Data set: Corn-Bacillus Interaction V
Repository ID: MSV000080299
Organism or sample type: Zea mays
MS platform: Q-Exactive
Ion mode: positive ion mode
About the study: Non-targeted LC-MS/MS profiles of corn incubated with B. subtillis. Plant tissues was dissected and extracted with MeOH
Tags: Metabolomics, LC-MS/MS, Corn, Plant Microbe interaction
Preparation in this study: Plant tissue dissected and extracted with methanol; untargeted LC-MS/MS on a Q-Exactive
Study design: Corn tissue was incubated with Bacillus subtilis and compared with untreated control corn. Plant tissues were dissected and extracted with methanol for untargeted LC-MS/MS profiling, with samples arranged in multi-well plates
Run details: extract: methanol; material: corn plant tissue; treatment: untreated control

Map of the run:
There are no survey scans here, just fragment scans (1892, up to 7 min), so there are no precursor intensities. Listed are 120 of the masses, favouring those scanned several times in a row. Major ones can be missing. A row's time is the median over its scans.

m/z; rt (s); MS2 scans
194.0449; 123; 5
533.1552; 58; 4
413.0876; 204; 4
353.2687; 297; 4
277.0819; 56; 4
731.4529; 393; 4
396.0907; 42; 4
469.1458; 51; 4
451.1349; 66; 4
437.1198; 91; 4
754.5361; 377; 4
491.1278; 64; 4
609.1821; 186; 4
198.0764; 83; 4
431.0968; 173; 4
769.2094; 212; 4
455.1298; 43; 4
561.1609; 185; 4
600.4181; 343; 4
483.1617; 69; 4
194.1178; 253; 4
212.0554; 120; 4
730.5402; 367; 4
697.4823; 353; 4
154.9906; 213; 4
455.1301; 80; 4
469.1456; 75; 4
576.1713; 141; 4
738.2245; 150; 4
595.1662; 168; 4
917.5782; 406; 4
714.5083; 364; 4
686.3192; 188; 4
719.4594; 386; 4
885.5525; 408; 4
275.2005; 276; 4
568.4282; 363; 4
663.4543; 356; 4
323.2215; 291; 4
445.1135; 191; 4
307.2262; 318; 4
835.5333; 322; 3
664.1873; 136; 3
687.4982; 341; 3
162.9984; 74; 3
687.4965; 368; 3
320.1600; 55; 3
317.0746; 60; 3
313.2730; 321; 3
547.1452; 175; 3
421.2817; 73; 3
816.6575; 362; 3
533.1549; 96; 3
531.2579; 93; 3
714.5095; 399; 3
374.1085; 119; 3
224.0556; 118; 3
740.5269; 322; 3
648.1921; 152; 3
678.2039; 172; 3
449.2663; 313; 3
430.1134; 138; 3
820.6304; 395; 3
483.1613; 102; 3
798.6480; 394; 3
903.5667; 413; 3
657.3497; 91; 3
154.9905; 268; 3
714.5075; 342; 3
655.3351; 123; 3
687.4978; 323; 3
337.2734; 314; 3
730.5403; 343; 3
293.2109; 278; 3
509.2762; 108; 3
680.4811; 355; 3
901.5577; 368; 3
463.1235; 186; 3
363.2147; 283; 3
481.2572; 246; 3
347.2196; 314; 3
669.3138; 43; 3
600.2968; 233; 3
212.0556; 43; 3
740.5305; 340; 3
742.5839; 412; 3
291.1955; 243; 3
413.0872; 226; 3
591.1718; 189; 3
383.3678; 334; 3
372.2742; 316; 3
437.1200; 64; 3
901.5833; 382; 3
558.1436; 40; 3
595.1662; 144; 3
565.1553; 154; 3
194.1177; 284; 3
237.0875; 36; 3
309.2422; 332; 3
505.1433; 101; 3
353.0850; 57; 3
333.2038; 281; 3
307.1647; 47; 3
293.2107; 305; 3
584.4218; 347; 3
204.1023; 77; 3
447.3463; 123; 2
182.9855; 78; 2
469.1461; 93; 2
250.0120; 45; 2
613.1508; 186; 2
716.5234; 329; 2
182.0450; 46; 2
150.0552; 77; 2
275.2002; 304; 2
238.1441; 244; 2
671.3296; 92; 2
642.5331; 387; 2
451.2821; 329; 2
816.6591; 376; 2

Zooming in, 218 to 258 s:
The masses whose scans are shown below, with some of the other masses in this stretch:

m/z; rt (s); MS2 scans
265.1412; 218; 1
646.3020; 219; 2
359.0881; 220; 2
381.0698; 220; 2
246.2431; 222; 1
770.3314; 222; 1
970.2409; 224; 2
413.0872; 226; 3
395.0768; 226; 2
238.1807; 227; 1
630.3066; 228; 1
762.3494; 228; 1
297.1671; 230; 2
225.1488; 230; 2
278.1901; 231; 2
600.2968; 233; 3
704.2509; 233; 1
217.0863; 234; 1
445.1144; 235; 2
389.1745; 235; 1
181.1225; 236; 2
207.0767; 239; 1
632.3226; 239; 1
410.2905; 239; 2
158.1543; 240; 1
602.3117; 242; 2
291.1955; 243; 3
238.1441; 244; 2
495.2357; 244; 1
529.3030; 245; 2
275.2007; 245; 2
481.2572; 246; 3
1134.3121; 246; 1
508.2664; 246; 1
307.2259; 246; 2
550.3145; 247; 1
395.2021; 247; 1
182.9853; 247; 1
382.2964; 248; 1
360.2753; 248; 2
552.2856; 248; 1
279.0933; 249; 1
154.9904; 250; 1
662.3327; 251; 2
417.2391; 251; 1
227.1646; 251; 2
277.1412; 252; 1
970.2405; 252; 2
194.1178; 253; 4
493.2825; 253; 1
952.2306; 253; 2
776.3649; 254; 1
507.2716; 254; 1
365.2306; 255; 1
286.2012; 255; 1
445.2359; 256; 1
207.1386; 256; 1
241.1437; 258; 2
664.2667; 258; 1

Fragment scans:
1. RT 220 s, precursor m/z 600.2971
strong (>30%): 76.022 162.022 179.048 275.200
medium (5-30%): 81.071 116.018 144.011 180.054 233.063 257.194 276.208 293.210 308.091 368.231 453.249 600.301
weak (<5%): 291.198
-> Best ion formula, uncertain: C28H46N3O9S+.
Peaks:
- 76.022 C2H6NS+
- 81.071 C6H9+
- 144.011 C5H6NO2S+
- 162.022 C5H8NO3S+
- 233.063 C13H13O2S+
- 257.194 C15H29OS+
- 275.200 C18H27O2+
- 276.208 C16H26N3O+
- 453.249 C24H37O8+
- 600.301 precursor

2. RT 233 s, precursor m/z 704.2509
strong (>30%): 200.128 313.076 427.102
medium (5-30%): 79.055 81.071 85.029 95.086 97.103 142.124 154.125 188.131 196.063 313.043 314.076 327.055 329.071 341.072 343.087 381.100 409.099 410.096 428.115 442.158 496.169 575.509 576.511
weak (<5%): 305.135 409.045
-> Best ion formula, uncertain: C34H42NO15+.
Peaks:
- 79.055 C6H7+
- 81.071 C6H9+
- 85.029 C4H5O2+
- 95.086 C7H11+
- 200.128 C10H18NO3+
- 313.076 C10H17O11+
- 327.055 C10H15O12+
- 329.071 C10H17O12+
- 341.072 C11H17O12+
- 343.087 C11H19O12+
- 409.099 C15H21O13+
- 427.102 C22H19O9+
- 428.115 C15H24O14+•

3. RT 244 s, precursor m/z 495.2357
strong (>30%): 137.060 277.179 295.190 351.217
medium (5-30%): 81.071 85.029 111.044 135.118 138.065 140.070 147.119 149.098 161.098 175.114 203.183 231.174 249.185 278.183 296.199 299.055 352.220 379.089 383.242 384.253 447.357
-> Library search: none. No confident formula. Fragments with one fitting formula: 111.044 C6H7O2+, 85.029 C4H5O2+.

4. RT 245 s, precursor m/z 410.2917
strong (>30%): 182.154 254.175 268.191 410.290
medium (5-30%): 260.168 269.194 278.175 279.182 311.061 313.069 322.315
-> Best ion formula, uncertain: C23H40NO5+. This scan alone may not settle the call.
Peaks:
- 182.154 C11H20NO+
- 254.175 C14H24NO3+
- 268.191 C15H26NO3+
- 278.175 C16H24NO3+
- 410.290 precursor

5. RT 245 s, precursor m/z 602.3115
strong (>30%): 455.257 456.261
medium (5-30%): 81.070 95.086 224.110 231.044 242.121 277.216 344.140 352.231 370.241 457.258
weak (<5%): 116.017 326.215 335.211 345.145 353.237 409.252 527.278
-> Best ion formula, uncertain: C28H48N3O9S+. Class: Carboxylic acids and derivatives. Another ion of the same compound would help confirm this.
Peaks:
- 81.070 C6H9+
- 95.086 C7H11+
- 116.017 C4H6NOS+
- 224.110 C12H18NOS+
- 242.121 C12H20NO2S+
- 277.216 C18H29O2+
- 326.215 C18H32NO2S+
- 344.140 C15H24N2O5S+•
- 352.231 C20H34NO2S+
- 353.237 C17H37O5S+
- 370.241 C20H36NO3S+
- 409.252 C22H37N2O3S+
- 455.257 C23H39N2O5S+
- 527.278 C26H43N2O7S+

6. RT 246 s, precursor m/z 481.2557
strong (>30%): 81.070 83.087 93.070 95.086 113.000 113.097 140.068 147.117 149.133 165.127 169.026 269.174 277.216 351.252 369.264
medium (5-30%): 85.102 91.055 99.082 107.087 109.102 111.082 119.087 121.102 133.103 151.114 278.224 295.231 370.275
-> Best ion formula, uncertain: C24H37N2O8+. Another ion of the same compound would help confirm this.
Peaks:
- 81.070 C6H9+
- 83.087 C6H11+
- 85.102 C6H13+
- 91.055 C7H7+
- 93.070 C7H9+
- 95.086 C7H11+
- 99.082 C6H11O+
- 109.102 C8H13+
- 147.117 C11H15+
- 149.133 C11H17+
- 165.127 C11H17O+
- 269.174 C15H25O4+
- 277.216 C18H29O2+
- 278.224 C18H30O2+•
- 295.231 C21H29N+•
- 351.252 C21H35O4+
- 369.264 C21H37O5+

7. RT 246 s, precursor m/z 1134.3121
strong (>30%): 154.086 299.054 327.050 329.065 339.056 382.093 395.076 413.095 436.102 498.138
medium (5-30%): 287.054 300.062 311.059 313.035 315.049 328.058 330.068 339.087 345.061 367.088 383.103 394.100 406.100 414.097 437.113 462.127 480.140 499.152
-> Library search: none. No confident formula. Fragments with one fitting formula: 154.086 C8H12NO2+.

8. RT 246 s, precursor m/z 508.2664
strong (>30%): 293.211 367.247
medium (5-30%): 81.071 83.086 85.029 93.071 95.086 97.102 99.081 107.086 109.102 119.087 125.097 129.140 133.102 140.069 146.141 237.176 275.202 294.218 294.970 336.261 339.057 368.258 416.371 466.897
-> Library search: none. Ranked ion formulas (unconfirmed): C23H43NO9P+ 0.24. Neutral losses: C2H8NO4P to 367.247. Fragments with one fitting formula: 107.086 C8H11+, 97.102 C7H13+, 93.071 C7H9+, 85.029 C4H5O2+, 83.086 C6H11+, 81.071 C6H9+.

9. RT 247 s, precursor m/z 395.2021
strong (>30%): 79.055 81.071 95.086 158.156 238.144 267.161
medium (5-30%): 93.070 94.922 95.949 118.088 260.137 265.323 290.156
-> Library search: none. No confident formula. Fragments with one fitting formula: 93.070 C7H9+, 81.071 C6H9+, 79.055 C6H7+.

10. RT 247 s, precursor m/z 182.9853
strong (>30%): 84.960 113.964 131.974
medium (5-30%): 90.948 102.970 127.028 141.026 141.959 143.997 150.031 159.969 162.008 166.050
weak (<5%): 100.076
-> Reads as inorganic or metal-containing ion.

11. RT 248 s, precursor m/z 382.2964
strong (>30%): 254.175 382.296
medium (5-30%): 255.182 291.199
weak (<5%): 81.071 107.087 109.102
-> Best ion formula, uncertain: C22H40NO4+. This scan alone may not settle the call.
Peaks:
- 81.071 C6H9+
- 109.102 C8H13+
- 254.175 C14H24NO3+
- 382.296 precursor

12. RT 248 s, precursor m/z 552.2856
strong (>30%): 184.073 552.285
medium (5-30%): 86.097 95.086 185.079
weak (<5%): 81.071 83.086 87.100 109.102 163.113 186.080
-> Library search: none. No confident formula. Fragments with one fitting formula: 95.086 C7H11+, 86.097 C5H12N+, 81.071 C6H9+.

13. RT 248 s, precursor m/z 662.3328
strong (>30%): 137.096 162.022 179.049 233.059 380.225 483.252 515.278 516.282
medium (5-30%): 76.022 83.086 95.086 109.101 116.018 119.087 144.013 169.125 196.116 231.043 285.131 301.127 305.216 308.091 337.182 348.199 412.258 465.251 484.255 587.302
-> Best ion formula, uncertain: C30H52N3O11S+.
Peaks:
- 76.022 C2H6NS+
- 83.086 C6H11+
- 95.086 C7H11+
- 109.101 C8H13+
- 137.096 C9H13O+
- 162.022 C5H8NO3S+
- 196.116 C11H18NS+
- 305.216 C19H31NS+•
- 337.182 C19H29O3S+
- 348.199 C20H30NO2S+
- 380.225 C21H34NO3S+
- 412.258 C21H36N2O6+•
- 483.252 C24H39N2O6S+
- 587.302 C28H47N2O9S+

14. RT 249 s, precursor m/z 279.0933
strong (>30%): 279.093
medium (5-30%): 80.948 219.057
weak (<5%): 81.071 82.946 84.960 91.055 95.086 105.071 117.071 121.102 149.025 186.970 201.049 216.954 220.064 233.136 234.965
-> Best ion formula, uncertain: C18H16OP+. This scan alone may not settle the call.

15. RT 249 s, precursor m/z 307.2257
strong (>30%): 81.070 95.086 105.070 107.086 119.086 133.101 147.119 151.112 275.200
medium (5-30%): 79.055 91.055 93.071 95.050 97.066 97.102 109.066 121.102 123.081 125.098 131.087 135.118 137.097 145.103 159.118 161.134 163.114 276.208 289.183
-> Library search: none. No confident formula. Neutral losses: CH4O to 275.200. Fragments with one fitting formula: 151.112 C10H15O+, 133.101 C10H13+, 119.086 C9H11+, 107.086 C8H11+, 105.070 C8H9+, 97.066 C6H9O+, 95.086 C7H11+, 91.055 C7H7+, 81.070 C6H9+.

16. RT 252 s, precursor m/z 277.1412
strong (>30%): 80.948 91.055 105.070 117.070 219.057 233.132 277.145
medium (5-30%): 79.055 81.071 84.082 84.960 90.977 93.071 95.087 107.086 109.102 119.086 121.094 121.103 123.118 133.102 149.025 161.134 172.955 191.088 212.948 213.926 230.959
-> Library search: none. No confident formula. Fragments with one fitting formula: 119.086 C9H11+, 107.086 C8H11+, 105.070 C8H9+, 93.071 C7H9+, 84.082 C5H10N+, 81.071 C6H9+.

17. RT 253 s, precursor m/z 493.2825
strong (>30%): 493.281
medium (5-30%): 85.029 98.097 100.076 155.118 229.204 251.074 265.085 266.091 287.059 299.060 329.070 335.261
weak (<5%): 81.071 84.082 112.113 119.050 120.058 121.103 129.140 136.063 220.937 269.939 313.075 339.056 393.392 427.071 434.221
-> Ion C28H37N4O4+, likely [M+H]+ of C28H36N4O4; structure open. This scan alone may not settle the call.
Peaks:
- 81.071 C6H9+
- 84.082 C5H10N+
- 85.029 C4H5O2+
- 98.097 C6H12N+
- 100.076 C5H10NO+
- 112.113 C7H14N+
- 120.058 C8H8O+•
- 136.063 C7H8N2O+•
- 155.118 C8H15N2O+
- 265.085 C17H13O3+
- 335.261 C24H33N+•
- 434.221 C26H30N2O4+•
- 493.281 precursor
Possible structures for C28H36N4O4 [M+H]+ (probability):
- O=C1C2c3cc(ccc3OC2c2ccc(O)cc2)C2CC(O)=NCCCN1CCCCNCCCN2, p=27%
- O=C1CC2NCCCCNCCCN(CCCN1)C(=O)C1c3cc2ccc3OC1c1ccc(O)cc1, p=6%
- O=C1CC2NCCCNCCCCN(CCCN1)C(=O)C=Cc1ccc(O)c(c1)Oc1ccc2cc1, p=6%
- O=C1CC2NCCCNCCCCN(CCCN1)C(=O)C1c3c(cccc32)OC1c1ccc(O)cc1, p=5%
- not listed, p=56%

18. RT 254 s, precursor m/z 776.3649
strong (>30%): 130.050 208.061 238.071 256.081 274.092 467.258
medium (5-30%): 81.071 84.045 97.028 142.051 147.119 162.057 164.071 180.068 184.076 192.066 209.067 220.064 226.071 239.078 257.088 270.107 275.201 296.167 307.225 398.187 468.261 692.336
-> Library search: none. No confident formula. Fragments with one fitting formula: 130.050 C5H8NO3+, 97.028 C5H5O2+, 84.045 C4H6NO+.

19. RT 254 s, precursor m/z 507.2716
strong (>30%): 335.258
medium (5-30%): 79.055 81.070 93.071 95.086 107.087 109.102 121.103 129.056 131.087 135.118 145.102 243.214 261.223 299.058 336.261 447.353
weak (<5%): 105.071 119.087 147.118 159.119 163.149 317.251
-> A weak lead: LPG 18:3, C24H43O9P, [M+H]+. This scan alone may not settle the call.
Peaks:
- 79.055 C6H7+
- 81.070 C6H9+
- 93.071 C7H9+
- 95.086 C7H11+
- 105.071 C8H9+
- 107.087 C8H11+
- 119.087 C9H11+
- 129.056 C6H9O3+
- 145.102 C11H13+
- 147.118 C11H15+
- 335.258 C21H35O3+

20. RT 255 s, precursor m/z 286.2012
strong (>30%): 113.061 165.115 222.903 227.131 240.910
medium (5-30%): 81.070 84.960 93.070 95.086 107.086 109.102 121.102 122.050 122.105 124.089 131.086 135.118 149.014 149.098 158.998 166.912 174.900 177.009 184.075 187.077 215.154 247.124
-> Composition C15H28NO4+; not identified further. This scan alone may not settle the call. Much of the strong signal is not assigned to this ion.

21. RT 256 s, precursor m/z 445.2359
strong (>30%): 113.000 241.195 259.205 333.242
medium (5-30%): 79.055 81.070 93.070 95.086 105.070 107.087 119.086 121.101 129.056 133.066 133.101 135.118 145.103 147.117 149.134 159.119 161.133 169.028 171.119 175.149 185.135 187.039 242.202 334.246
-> Ion C22H38O7P+, likely [M+H]+ of C22H37O7P; structure open.
Peaks:
- 79.055 C6H7+
- 81.070 C6H9+
- 93.070 C7H9+
- 95.086 C7H11+
- 105.070 C8H9+
- 113.000 CH6O4P+
- 119.086 C9H11+
- 121.101 C9H13+
- 133.101 C10H13+
- 147.117 C11H15+
- 161.133 C12H17+
- 175.149 C13H19+
- 187.039 C11H7O3+
- 241.195 C18H25+
- 242.202 C18H26+•
- 259.205 C18H27O+
- 333.242 C21H33O3+
Possible structures for C22H37O7P [M+H]+ (probability):
- CCC=CCC=CCC=CCC=CCCCCC(=O)OCC(O)COP(=O)(O)OC (in silico), p=8%
- CCC=CCC=CCC=CCC=CCCCCC(=O)OC(CO)COP(=O)(O)OC (in silico), p=3%
- not listed, p=89%

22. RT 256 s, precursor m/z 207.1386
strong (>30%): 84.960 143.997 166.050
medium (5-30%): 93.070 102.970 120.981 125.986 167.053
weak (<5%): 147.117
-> Composition C13H19O2+; not identified further. This scan alone may not settle the call. Much of the strong signal is not assigned to this ion.

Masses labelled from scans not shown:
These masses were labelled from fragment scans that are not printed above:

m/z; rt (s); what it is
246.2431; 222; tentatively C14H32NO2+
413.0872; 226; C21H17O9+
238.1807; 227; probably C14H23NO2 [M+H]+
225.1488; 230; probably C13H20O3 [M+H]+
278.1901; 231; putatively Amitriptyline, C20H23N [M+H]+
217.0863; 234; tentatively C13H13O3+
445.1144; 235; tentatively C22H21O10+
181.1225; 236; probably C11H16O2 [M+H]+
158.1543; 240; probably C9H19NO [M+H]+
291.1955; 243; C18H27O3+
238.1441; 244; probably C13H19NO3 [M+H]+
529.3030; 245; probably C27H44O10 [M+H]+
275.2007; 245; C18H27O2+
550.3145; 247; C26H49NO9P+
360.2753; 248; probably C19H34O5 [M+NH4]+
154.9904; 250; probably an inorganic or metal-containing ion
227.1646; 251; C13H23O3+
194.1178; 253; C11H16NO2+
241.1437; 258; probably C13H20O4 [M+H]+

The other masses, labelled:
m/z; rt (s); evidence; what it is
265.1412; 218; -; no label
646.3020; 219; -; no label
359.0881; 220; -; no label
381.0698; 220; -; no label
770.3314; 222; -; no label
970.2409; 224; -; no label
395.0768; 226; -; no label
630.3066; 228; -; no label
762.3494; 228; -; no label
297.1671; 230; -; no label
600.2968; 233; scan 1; tentatively C28H46N3O9S+
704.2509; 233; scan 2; tentatively C34H42NO15+
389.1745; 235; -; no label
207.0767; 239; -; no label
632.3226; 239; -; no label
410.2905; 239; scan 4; tentatively C23H40NO5+
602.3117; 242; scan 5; tentatively C28H48N3O9S+
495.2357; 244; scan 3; no label
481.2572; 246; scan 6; tentatively C24H37N2O8+
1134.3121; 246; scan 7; no label
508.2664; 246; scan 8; no label
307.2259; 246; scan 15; no label
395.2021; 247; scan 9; no label
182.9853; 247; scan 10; probably an inorganic or metal-containing ion
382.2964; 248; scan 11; tentatively C22H40NO4+
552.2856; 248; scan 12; no label
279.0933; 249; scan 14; tentatively C18H16OP+
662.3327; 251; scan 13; tentatively C30H52N3O11S+
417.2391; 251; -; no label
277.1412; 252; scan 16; no label
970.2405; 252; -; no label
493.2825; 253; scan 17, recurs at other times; probably C28H36N4O4 [M+H]+ (perhaps background, or a peak's tail)
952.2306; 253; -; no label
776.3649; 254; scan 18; no label
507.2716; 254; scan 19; tentatively LPG 18:3, C24H43O9P [M+H]+
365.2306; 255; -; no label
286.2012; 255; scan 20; probably C15H28NO4+ (the spectrum may be mixed)
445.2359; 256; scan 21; probably C22H37O7P [M+H]+
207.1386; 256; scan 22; probably C13H19O2+ (the spectrum may be mixed)
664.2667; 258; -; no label